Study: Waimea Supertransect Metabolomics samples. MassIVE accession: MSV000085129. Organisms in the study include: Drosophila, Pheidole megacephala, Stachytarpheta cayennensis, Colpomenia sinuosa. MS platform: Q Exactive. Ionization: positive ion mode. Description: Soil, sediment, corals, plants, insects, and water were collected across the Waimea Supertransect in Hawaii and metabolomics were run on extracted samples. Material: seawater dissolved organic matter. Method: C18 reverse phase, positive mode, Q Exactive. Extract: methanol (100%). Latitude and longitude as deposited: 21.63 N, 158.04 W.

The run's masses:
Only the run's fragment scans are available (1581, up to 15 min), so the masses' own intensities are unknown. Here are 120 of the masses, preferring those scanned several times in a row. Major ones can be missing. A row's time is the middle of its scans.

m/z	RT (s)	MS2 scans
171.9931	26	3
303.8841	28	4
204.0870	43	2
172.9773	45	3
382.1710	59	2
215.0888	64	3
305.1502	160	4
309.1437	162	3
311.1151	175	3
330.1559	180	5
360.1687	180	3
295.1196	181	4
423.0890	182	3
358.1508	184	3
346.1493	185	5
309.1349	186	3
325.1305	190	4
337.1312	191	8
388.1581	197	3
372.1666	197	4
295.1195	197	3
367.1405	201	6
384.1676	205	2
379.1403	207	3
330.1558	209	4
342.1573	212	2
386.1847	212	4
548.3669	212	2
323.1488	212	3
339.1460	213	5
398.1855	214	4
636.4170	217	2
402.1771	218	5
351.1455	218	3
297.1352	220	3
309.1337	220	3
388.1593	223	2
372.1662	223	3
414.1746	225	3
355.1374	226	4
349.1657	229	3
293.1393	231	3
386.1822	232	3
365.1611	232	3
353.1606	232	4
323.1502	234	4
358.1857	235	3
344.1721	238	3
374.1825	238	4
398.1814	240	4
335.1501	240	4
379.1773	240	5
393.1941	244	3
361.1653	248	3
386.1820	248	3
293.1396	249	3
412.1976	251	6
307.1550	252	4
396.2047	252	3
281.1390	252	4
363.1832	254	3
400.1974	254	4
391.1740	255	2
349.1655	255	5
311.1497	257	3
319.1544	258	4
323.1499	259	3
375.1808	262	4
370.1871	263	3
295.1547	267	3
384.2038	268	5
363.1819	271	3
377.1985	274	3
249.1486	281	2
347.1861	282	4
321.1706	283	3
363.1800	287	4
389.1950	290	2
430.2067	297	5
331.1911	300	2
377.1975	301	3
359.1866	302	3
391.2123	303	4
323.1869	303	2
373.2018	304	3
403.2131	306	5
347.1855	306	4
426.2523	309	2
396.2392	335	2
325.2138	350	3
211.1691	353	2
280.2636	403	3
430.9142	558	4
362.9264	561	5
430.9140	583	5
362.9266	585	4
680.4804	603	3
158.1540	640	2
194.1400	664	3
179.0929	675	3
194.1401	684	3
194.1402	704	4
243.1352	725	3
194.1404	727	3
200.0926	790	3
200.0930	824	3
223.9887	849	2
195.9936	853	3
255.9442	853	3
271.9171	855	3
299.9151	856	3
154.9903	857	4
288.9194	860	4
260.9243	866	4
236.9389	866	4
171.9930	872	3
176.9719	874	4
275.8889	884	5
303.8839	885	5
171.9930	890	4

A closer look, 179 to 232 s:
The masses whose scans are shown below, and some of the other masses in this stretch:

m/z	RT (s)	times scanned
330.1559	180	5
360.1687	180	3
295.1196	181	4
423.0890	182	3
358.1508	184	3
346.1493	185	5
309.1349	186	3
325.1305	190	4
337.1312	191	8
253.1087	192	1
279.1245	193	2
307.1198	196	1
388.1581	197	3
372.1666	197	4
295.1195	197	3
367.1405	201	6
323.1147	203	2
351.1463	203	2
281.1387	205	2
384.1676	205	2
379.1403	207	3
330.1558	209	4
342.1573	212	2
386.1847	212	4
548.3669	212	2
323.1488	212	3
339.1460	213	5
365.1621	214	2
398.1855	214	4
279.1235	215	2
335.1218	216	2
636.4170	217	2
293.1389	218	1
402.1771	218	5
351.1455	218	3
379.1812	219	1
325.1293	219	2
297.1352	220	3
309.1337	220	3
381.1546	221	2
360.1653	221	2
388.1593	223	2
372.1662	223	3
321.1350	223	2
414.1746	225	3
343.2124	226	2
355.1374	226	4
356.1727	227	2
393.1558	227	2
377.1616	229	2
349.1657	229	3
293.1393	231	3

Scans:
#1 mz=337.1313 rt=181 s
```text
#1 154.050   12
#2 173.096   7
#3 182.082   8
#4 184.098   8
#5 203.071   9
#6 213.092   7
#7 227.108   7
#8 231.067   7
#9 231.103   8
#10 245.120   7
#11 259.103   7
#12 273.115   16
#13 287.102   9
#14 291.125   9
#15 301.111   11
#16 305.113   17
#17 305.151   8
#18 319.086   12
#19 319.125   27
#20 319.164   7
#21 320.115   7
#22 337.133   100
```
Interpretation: Precursor loses 2 H2O to 301.111. No confident formula. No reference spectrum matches.

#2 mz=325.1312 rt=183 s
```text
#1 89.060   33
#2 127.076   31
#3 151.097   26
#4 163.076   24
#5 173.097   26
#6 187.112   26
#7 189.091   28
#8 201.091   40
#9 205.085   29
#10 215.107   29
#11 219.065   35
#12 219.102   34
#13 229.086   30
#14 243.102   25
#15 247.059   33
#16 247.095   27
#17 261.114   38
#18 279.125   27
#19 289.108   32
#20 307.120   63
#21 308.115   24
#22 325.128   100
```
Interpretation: Ion formula probably C16H21O7+.
Peaks:
325.128 C16H21O7+ precursor
307.120 C16H19O6+
289.108 C16H17O5+
279.125 C15H19O5+
261.114 C15H17O4+
243.102 C15H15O3+
229.086 C14H13O3+
219.102 C13H15O3+
215.107 C14H15O2+
201.091 C13H13O2+
189.091 C12H13O2+
187.112 C13H15O+
173.097 C12H13O+
163.076 C10H11O2+
151.097 C6H15O4+
127.076 C7H11O2+
89.060 C4H9O2+

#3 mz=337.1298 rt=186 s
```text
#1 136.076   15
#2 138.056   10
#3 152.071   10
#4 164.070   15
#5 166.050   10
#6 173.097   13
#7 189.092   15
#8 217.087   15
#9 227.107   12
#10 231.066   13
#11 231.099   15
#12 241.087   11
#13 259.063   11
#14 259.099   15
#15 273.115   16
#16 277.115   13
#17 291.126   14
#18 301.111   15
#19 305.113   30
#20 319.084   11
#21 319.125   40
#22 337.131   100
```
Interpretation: Ion formula probably C17H21O7+. The call may need more than this one scan.

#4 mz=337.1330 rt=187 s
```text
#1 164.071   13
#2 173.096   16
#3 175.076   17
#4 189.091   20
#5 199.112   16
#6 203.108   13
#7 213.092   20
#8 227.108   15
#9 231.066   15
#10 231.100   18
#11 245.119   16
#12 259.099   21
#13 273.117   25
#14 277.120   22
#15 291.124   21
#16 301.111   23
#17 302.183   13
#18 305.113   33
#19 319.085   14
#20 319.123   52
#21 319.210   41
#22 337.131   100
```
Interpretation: Precursor loses H2O to 319.123, CH2O2 + H2O to 273.117. No confident formula. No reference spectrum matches.

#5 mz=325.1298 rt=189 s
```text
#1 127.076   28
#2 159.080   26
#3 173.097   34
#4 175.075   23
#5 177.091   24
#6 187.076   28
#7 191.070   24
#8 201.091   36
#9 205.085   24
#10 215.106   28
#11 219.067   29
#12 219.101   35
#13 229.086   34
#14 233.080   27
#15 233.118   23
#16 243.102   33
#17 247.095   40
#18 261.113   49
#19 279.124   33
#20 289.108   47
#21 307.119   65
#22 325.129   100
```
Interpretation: Likely formula C16H20O7 ([M+H]+, ion C16H21O7+).
Peaks:
325.129 C16H21O7+ precursor
307.119 C16H19O6+
289.108 C16H17O5+
279.124 C15H19O5+
261.113 C15H17O4+
243.102 C15H15O3+
233.118 C14H17O3+
219.067 C12H11O4+
201.091 C13H13O2+
187.076 C12H11O2+
177.091 C11H13O2+
175.075 C11H11O2+
173.097 C12H13O+
159.080 C11H11O+
127.076 C7H11O2+

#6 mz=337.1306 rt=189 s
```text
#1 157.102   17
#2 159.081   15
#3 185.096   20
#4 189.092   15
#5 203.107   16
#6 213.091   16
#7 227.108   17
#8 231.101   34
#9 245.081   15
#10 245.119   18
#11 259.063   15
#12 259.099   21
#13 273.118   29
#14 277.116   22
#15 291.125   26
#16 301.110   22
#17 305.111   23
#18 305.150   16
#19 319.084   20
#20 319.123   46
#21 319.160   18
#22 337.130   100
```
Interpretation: Likely formula C17H20O7 ([M+H]+, ion C17H21O7+).
Peaks:
337.130 C17H21O7+ precursor
301.110 C17H17O5+
291.125 C16H19O5+
259.099 C15H15O4+
245.119 C15H17O3+
245.081 C14H13O4+
227.108 C15H15O2+
203.107 C13H15O2+
189.092 C12H13O2+
185.096 C13H13O+
159.081 C11H11O+
157.102 C12H13+

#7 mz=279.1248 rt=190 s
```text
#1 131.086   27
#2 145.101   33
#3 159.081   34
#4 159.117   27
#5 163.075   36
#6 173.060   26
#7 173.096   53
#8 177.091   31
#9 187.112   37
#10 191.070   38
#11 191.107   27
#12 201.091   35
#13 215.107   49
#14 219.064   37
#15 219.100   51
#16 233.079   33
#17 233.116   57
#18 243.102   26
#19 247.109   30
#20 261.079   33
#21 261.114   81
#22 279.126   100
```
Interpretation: Fragments with one fitting formula: 159.117 C12H15+, 145.101 C11H13+, 131.086 C10H11+. No confident formula. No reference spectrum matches.

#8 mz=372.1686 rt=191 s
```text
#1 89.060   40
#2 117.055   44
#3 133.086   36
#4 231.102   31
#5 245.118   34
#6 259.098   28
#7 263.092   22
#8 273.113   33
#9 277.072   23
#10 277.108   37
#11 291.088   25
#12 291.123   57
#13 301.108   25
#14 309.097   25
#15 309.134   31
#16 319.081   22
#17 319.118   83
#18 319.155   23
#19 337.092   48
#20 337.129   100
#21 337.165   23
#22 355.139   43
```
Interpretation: Fragments with one fitting formula: 117.055 C5H9O3+, 89.060 C4H9O2+. Often a marker: 89.060 (polyethylene glycol unit); isomers are possible. No confident formula. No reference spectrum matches.

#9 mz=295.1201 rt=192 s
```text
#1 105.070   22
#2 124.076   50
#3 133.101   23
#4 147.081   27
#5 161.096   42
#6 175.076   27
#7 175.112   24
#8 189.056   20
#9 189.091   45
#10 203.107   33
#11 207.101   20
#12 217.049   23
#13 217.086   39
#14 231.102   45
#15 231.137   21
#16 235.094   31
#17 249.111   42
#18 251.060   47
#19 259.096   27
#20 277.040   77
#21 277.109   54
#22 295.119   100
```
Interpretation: Likely calcium adduct ion: CaC12H24O4Na+.

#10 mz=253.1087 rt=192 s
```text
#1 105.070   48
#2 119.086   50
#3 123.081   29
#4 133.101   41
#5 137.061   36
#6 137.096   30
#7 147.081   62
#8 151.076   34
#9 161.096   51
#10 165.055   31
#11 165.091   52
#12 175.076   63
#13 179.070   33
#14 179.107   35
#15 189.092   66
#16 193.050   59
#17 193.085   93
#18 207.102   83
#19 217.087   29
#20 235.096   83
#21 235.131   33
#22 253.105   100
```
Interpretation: Fragments with one fitting formula: 133.101 C10H13+, 123.081 C8H11O+, 119.086 C9H11+, 105.070 C8H9+. No confident formula. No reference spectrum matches.

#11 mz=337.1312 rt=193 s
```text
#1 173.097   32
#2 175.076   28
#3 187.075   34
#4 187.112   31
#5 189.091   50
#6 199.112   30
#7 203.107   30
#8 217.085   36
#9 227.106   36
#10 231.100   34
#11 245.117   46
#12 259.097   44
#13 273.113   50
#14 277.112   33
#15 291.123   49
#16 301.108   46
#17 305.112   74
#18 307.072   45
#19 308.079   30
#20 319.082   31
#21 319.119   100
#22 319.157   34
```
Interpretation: Precursor loses C2H4O2 to 277.112. No confident formula. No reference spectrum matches.

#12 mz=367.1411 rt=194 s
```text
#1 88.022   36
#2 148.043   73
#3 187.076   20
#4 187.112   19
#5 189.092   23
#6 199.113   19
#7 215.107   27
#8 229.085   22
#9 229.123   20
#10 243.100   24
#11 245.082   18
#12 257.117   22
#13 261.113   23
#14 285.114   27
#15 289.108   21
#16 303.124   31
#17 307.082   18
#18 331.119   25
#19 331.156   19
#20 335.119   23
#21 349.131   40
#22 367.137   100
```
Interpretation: Precursor loses H2O to 349.131. Candidate ion formulas, none certain: C14H24N4NaO4S+, score 0.08. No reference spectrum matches.

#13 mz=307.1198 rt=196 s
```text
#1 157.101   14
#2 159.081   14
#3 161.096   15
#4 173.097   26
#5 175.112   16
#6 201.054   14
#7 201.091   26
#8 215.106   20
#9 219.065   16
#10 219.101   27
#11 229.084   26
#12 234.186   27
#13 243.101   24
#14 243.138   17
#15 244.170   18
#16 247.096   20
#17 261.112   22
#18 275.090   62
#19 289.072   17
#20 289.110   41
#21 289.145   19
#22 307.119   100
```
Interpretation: Likely calcium adduct ion: CaC13H24O4Na+.

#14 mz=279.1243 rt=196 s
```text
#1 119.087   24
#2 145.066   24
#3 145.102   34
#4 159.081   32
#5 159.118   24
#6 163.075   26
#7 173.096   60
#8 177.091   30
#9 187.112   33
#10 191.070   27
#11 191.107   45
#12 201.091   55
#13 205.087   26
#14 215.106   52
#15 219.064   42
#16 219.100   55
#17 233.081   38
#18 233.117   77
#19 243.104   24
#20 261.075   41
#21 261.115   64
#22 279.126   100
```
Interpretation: Precursor loses H2O to 261.115, 2 H2O to 243.104. Fragments with one fitting formula: 159.118 C12H15+, 145.102 C11H13+, 119.087 C9H11+. No confident formula. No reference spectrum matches.

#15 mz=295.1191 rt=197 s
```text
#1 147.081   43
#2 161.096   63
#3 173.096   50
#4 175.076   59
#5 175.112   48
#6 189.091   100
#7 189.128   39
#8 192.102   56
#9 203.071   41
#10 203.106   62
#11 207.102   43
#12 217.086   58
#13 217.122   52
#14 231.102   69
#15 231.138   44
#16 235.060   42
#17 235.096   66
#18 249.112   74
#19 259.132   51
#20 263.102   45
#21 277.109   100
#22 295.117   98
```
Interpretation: Likely formula C15H18O6 ([M+H]+, ion C15H19O6+).
Peaks:
295.117 C15H19O6+ precursor
277.109 C15H17O5+
235.060 C12H11O5+
231.102 C14H15O3+
207.102 C12H15O3+
203.071 C12H11O3+
189.128 C13H17O+
189.091 C12H13O2+
175.112 C12H15O+
175.076 C11H11O2+
173.096 C12H13O+
161.096 C11H13O+
147.081 C10H11O+
Candidates for C15H18O6 [M+H]+, with the chance of each:
Merrilactone A, CC12OC3C4(C)C(=O)OCC4(C)C4(CC1O)OC(=O)CC324: 0.10
something else: 0.90

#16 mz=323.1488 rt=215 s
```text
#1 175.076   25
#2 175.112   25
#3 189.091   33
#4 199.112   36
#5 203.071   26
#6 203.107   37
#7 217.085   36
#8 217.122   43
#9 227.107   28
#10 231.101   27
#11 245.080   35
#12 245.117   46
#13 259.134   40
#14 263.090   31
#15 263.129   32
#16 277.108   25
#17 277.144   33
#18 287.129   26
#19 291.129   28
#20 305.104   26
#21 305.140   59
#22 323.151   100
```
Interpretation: Likely formula C17H22O6 ([M+H]+, ion C17H23O6+).
Peaks:
323.151 C17H23O6+ precursor
305.140 C17H21O5+
287.129 C17H19O4+
277.144 C16H21O4+
277.108 C15H17O5+
263.129 C15H19O4+
259.134 C16H19O3+
245.117 C15H17O3+
227.107 C15H15O2+
203.107 C13H15O2+
203.071 C12H11O3+
199.112 C14H15O+
189.091 C12H13O2+
175.112 C12H15O+
175.076 C11H11O2+

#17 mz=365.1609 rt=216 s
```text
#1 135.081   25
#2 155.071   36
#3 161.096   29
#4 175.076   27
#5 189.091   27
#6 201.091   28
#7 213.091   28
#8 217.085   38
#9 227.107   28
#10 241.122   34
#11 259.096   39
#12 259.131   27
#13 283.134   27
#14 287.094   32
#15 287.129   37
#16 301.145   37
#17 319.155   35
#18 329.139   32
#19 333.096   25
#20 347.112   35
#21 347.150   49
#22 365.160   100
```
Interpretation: Ion formula probably C19H25O7+.
Peaks:
365.160 C19H25O7+ precursor
347.150 C19H23O6+
329.139 C19H21O5+
319.155 C18H23O5+
301.145 C18H21O4+
287.129 C17H19O4+
287.094 C16H15O5+
283.134 C18H19O3+
241.122 C16H17O2+
213.091 C14H13O2+
175.076 C11H11O2+
161.096 C11H13O+
155.071 C8H11O3+
135.081 C9H11O+

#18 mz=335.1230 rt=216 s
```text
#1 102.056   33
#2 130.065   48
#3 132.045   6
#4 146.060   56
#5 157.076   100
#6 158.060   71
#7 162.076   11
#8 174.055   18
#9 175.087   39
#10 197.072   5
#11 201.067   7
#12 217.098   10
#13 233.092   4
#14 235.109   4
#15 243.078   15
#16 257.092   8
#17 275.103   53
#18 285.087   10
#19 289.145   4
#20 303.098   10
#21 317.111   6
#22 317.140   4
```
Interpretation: Likely calcium adduct ion: CaC8H24N4O6Na+.

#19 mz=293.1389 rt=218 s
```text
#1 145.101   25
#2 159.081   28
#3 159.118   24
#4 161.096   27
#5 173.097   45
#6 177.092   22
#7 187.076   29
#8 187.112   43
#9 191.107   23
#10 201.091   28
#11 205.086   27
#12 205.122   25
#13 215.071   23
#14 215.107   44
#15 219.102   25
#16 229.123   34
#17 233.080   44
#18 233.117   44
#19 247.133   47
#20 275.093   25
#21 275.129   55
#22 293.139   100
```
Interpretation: Reads as metal adduct ion.

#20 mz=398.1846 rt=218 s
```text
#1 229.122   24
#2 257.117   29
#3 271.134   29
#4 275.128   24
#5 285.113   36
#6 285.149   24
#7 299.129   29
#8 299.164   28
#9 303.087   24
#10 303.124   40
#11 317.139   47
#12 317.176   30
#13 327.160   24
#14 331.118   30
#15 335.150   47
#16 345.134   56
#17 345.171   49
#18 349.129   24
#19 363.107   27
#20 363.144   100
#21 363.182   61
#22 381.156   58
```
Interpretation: No confident formula. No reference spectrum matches.

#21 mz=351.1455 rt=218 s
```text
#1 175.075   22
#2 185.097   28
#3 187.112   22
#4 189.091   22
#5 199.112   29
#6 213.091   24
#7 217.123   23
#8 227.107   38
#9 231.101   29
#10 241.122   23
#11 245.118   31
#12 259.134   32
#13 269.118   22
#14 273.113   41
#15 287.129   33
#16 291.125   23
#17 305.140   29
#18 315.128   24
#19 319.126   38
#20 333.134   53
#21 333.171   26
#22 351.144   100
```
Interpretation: Likely formula C18H22O7 ([M+H]+, ion C18H23O7+).
Peaks:
351.144 C18H23O7+ precursor
333.134 C18H21O6+
305.140 C17H21O5+
291.125 C16H19O5+
287.129 C17H19O4+
273.113 C16H17O4+
269.118 C17H17O3+
259.134 C16H19O3+
245.118 C15H17O3+
227.107 C15H15O2+
217.123 C14H17O2+
213.091 C14H13O2+
199.112 C14H15O+
189.091 C12H13O2+
187.112 C13H15O+
185.097 C13H13O+
175.075 C11H11O2+

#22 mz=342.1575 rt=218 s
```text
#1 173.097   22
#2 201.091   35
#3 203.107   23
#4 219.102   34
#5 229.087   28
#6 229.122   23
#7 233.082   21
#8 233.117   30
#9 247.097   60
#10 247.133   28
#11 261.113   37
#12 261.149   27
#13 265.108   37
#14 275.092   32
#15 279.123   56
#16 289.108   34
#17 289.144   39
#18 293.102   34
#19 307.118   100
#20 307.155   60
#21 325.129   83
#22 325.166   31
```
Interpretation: No confident formula. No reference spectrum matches.

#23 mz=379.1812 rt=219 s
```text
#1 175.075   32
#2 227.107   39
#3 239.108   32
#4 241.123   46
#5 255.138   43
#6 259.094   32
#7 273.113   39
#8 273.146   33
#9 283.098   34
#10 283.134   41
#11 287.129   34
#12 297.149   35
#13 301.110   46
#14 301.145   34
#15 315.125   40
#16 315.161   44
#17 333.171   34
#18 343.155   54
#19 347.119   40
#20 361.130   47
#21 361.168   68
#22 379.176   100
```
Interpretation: Likely calcium adduct ion: CaC16H34NO4Cl+.

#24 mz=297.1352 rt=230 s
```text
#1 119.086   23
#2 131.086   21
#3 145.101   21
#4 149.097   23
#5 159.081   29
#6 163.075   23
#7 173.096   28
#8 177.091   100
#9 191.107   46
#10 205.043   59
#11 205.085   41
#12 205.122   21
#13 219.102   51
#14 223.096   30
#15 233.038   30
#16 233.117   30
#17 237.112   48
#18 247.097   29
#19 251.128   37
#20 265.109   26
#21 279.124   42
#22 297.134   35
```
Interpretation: Likely formula C15H20O6 ([M+H]+, ion C15H21O6+).
Peaks:
297.134 C15H21O6+ precursor
279.124 C15H19O5+
265.109 C14H17O5+
247.097 C14H15O4+
233.117 C14H17O3+
219.102 C13H15O3+
205.122 C13H17O2+
191.107 C12H15O2+
177.091 C11H13O2+
173.096 C12H13O+
163.075 C10H11O2+
159.081 C11H11O+
149.097 C10H13O+
145.101 C11H13+
131.086 C10H11+
119.086 C9H11+

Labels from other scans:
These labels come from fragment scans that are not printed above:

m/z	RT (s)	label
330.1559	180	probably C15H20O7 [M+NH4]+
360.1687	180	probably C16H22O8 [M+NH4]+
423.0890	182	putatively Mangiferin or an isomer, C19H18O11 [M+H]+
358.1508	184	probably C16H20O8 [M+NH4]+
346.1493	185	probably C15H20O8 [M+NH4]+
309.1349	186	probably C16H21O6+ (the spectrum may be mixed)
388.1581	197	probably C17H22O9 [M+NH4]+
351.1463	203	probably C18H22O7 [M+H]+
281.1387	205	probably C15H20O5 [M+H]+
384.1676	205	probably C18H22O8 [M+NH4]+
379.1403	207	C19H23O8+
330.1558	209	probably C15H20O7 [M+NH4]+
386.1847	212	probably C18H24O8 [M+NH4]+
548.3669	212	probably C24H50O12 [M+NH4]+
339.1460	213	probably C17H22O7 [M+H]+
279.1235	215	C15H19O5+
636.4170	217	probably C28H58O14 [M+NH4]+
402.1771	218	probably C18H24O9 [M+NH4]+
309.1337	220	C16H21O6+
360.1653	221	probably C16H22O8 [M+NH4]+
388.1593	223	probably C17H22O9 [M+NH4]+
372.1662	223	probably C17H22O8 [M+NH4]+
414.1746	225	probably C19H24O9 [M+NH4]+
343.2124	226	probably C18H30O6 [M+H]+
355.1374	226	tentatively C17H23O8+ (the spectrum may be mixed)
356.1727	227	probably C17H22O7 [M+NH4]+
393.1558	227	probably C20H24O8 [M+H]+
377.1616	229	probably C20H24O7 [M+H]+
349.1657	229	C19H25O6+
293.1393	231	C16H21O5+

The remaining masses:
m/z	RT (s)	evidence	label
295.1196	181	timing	probably [M+H-H2O]+ of the molecule that gives 330.1559 (C15H20O7)
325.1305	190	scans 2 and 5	probably C16H20O7 [M+H]+
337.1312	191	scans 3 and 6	probably C17H20O7 [M+H]+
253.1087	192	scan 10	not assigned
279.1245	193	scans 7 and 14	not assigned
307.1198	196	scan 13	probably a calcium adduct ion
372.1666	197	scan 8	not assigned
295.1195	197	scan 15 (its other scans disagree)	probably C15H18O6 [M+H]+
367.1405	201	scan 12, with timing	probably [M+H]+ of the molecule that gives 384.1676 (C18H22O8)
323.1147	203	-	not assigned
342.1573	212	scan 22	not assigned
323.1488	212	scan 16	probably C17H22O6 [M+H]+
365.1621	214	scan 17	tentatively C19H25O7+
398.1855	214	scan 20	not assigned
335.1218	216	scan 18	probably a calcium adduct ion
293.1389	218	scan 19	probably a metal adduct ion
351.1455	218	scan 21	probably C18H22O7 [M+H]+
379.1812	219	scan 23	probably a calcium adduct ion
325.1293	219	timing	probably [M+H-H2O]+ of the molecule that gives 360.1653 (C16H22O8)
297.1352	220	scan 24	probably C15H20O6 [M+H]+
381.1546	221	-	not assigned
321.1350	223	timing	probably [M+H-H2O]+ of the molecule that gives 356.1727 (C17H22O7)

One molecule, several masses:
- At 180 s, 2 masses probably come from one molecule, C15H20O7: 330.1559 [M+NH4]+ and 295.1196 [M+H-H2O]+.
- At 205 s, 2 masses probably come from one molecule, C18H22O8: 384.1676 [M+NH4]+ and 367.1405 [M+H]+.
- At 221 s, 2 masses probably come from one molecule, C16H22O8: 360.1653 [M+NH4]+ and 325.1293 [M+H-H2O]+.
- At 227 s, 2 masses probably come from one molecule, C17H22O7: 356.1727 [M+NH4]+ and 321.1350 [M+H-H2O]+.